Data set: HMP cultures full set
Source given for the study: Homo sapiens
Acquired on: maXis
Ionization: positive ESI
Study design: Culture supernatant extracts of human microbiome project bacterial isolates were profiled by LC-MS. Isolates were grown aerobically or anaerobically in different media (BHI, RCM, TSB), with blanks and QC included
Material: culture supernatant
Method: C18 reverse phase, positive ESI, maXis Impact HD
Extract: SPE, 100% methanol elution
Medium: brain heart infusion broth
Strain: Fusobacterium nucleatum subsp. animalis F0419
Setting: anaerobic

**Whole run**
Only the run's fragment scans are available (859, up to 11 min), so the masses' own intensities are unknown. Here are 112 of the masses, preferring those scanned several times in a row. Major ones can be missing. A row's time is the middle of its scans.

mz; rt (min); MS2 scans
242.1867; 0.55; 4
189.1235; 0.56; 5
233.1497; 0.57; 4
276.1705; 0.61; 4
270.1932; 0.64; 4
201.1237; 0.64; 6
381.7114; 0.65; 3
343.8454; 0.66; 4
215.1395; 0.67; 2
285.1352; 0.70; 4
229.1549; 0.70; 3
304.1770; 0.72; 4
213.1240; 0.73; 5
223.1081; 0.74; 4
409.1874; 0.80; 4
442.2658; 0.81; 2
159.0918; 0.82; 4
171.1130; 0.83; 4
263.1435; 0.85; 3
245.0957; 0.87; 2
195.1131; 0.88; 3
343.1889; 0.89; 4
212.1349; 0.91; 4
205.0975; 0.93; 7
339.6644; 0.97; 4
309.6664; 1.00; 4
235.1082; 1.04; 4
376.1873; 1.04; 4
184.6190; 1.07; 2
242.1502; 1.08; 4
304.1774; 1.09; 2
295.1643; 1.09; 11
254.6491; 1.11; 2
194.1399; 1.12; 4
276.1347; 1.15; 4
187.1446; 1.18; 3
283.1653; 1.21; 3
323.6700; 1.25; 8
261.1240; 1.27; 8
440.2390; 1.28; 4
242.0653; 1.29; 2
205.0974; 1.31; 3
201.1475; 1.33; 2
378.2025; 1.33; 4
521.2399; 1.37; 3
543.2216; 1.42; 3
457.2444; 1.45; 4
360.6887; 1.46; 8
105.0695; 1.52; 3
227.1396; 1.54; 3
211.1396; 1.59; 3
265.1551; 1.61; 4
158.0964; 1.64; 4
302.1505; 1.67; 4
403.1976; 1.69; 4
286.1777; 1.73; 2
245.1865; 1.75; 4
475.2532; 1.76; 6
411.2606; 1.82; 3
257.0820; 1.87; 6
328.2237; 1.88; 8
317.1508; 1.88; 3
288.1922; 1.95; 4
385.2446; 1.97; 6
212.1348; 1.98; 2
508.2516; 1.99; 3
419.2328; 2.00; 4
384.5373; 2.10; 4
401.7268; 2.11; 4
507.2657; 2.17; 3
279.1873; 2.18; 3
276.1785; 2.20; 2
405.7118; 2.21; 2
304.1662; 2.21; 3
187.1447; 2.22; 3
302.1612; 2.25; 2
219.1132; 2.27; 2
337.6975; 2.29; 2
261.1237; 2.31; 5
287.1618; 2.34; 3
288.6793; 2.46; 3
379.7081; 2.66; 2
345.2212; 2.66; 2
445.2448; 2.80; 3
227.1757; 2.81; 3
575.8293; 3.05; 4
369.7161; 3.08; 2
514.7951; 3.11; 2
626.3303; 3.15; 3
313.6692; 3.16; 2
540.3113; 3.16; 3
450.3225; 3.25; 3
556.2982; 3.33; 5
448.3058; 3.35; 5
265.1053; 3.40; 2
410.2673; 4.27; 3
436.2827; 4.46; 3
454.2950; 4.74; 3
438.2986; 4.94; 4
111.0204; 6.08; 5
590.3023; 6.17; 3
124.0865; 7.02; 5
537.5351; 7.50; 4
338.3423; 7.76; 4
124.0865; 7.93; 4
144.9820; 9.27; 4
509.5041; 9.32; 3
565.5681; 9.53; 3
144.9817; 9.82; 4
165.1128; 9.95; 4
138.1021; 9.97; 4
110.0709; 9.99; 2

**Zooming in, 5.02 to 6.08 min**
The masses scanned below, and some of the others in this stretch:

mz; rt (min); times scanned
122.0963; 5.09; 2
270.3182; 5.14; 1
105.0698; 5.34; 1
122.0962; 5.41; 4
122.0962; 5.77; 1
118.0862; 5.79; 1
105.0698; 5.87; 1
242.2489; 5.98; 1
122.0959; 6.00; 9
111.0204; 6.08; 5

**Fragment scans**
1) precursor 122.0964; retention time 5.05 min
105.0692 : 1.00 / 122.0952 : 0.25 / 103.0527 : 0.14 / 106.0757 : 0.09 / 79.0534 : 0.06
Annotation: The ion is C8H12N+.
Assigned peaks: m/z 122.0952 precursor; m/z 105.0692 C8H9+ (loss of NH3); m/z 79.0534 C6H7+ (loss of C2H5N)

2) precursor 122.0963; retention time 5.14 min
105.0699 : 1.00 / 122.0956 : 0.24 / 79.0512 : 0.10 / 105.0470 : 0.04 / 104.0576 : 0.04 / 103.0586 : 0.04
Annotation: The ion is C8H12N+.
Assigned peaks: m/z 122.0956 precursor; m/z 105.0699 C8H9+ (loss of NH3)

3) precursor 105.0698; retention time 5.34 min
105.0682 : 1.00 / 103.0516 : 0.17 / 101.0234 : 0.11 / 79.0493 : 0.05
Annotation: The ion is C8H9+.

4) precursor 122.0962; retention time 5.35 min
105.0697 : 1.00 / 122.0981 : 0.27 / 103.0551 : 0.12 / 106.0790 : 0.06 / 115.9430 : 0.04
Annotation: The ion is C8H12N+.
Assigned peaks: m/z 105.0697 C8H9+ (loss of NH3)

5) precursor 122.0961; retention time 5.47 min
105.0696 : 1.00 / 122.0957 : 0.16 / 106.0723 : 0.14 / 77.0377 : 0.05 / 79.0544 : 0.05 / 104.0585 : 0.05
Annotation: The ion is C8H12N+.
Assigned peaks: m/z 122.0957 precursor; m/z 105.0696 C8H9+ (loss of NH3); m/z 79.0544 C6H7+ (loss of C2H5N); m/z 77.0377 C6H5+ (loss of C2H7N)

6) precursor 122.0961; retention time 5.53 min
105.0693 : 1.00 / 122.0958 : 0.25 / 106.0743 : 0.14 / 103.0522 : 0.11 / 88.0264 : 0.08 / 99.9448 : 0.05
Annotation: The ion is C8H12N+. Likely class: Benzene and substituted derivatives.
Assigned peaks: m/z 122.0958 precursor; m/z 105.0693 C8H9+ (loss of NH3)

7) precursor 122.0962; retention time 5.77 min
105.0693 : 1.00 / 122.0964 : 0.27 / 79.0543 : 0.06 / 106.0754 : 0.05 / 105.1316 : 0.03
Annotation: The ion is C8H12N+. Likely class: Benzene and substituted derivatives.
Assigned peaks: m/z 122.0964 precursor; m/z 105.0693 C8H9+ (loss of NH3); m/z 79.0543 C6H7+ (loss of C2H5N)

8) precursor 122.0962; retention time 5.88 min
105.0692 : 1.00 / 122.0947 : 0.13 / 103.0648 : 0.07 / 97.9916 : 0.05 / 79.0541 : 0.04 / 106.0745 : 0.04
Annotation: The ion is C8H12N+.
Assigned peaks: m/z 122.0947 precursor; m/z 105.0692 C8H9+ (loss of NH3)

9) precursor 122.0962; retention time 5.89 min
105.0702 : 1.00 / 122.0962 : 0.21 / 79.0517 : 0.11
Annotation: The ion is C8H12N+.
Assigned peaks: m/z 122.0962 precursor; m/z 105.0702 C8H9+ (loss of NH3)

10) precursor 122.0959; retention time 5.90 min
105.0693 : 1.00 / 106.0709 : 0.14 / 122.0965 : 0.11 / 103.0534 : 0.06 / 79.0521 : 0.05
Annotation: The ion is C8H12N+.
Assigned peaks: m/z 122.0965 precursor; m/z 105.0693 C8H9+ (loss of NH3)

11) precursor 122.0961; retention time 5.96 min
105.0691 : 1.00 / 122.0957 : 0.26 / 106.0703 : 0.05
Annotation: The ion is C8H12N+.
Assigned peaks: m/z 122.0957 precursor; m/z 105.0691 C8H9+ (loss of NH3)

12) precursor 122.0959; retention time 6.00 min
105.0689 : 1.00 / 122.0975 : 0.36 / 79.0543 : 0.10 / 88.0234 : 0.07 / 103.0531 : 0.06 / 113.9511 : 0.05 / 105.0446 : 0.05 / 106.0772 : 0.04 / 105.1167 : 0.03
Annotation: The ion is C8H12N+.
Assigned peaks: m/z 122.0975 precursor; m/z 105.0689 C8H9+ (loss of NH3); m/z 79.0543 C6H7+ (loss of C2H5N)

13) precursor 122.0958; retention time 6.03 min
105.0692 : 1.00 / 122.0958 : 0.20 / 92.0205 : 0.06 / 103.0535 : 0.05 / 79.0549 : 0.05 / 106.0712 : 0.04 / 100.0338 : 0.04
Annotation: The ion is C8H12N+.
Assigned peaks: m/z 122.0958 precursor; m/z 105.0692 C8H9+ (loss of NH3); m/z 79.0549 C6H7+ (loss of C2H5N)

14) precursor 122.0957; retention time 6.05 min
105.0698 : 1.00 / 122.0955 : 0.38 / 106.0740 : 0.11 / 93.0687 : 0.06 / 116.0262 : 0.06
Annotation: The ion is C8H12N+.
Assigned peaks: m/z 122.0955 precursor; m/z 105.0698 C8H9+ (loss of NH3); m/z 93.0687 C7H9+ (loss of CH3N)

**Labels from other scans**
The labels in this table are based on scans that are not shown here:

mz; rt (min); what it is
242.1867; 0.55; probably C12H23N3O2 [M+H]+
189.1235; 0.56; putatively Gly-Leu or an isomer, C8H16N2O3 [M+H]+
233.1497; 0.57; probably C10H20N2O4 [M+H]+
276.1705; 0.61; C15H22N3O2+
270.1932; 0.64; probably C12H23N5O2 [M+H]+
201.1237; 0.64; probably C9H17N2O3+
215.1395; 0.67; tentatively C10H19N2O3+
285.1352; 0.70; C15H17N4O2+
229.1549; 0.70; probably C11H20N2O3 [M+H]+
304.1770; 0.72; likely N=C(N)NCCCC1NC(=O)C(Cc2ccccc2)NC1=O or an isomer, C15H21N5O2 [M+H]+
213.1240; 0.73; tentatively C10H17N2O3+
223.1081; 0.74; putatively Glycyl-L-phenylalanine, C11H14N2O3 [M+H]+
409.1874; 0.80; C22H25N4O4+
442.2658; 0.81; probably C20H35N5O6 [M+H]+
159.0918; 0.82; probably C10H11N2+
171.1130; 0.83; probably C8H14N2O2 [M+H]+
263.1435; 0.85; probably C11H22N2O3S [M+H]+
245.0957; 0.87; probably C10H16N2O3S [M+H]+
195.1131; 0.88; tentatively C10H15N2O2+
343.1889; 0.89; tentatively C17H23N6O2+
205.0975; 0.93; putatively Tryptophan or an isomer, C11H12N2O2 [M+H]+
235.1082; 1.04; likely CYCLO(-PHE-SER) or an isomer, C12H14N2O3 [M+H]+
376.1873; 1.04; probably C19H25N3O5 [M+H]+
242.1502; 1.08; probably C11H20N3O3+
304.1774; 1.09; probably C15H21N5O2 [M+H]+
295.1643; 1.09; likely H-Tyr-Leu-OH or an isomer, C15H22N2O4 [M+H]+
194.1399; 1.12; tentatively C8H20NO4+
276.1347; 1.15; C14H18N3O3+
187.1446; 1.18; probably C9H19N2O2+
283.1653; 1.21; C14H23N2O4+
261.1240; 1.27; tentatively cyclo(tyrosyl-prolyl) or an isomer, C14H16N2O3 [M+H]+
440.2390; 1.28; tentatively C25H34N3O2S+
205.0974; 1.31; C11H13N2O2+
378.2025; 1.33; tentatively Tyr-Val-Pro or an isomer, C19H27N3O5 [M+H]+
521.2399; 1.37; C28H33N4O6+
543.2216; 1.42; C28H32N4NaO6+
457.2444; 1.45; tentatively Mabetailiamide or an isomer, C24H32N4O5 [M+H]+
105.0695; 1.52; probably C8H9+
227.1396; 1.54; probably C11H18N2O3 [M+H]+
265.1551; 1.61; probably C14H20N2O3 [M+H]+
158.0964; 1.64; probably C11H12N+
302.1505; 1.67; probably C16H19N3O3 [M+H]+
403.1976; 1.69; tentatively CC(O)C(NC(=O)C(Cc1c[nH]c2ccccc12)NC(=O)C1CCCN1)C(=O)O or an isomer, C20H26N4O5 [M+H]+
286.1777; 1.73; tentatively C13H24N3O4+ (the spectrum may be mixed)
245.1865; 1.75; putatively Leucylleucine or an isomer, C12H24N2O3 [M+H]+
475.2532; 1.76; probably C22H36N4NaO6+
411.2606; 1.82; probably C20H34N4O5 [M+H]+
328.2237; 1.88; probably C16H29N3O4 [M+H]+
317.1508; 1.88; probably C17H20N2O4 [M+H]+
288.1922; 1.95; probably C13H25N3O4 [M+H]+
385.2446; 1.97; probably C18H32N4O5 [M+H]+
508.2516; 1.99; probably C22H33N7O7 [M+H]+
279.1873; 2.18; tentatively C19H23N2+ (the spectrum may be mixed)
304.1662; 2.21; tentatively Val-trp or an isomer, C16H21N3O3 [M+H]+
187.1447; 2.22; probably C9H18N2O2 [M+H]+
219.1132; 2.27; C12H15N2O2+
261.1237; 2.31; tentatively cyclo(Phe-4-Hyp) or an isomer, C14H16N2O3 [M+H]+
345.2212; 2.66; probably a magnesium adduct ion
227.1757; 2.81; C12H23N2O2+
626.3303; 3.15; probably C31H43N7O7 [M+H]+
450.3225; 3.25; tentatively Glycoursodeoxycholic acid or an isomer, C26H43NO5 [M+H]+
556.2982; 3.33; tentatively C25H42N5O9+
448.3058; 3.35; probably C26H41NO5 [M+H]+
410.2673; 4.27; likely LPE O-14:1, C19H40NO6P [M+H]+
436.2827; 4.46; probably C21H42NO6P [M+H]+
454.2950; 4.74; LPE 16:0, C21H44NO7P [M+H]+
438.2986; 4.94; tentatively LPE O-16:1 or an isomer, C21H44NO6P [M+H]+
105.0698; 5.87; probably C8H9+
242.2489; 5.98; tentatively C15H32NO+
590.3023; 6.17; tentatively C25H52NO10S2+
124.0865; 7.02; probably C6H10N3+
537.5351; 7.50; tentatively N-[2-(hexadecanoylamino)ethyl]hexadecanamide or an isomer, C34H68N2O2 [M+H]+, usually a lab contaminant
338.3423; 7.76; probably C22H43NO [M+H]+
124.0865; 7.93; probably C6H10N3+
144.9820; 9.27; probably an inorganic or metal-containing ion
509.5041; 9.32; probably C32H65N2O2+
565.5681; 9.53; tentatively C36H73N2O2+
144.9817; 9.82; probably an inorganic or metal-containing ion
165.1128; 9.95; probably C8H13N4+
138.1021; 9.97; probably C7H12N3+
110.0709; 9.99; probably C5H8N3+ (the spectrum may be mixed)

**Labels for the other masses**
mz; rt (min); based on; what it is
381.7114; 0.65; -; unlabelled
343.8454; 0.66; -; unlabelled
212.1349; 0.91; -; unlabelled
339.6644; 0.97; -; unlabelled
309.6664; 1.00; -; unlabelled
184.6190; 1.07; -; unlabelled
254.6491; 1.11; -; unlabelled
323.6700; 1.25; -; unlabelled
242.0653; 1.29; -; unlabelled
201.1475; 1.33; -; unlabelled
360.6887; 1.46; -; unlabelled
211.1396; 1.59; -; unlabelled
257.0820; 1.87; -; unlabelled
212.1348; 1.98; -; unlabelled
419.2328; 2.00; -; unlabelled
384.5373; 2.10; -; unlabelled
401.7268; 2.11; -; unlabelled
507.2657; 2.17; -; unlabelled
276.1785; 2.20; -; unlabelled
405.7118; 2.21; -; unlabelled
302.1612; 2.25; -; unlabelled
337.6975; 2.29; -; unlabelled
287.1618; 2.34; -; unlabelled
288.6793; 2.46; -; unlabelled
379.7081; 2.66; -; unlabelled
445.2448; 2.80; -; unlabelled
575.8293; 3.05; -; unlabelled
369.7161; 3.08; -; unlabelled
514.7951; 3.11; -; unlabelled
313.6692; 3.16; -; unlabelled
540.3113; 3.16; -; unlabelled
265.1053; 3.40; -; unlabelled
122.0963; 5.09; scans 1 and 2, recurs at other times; C8H12N+ (perhaps background, or a peak's tail)
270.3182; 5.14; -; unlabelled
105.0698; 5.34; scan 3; probably C8H9+
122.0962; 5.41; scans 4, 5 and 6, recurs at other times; C8H12N+ (perhaps background, or a peak's tail)
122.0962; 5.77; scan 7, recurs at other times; C8H12N+ (perhaps background, or a peak's tail)
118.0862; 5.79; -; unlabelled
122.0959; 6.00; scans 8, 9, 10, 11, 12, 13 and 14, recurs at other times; C8H12N+ (perhaps background, or a peak's tail)
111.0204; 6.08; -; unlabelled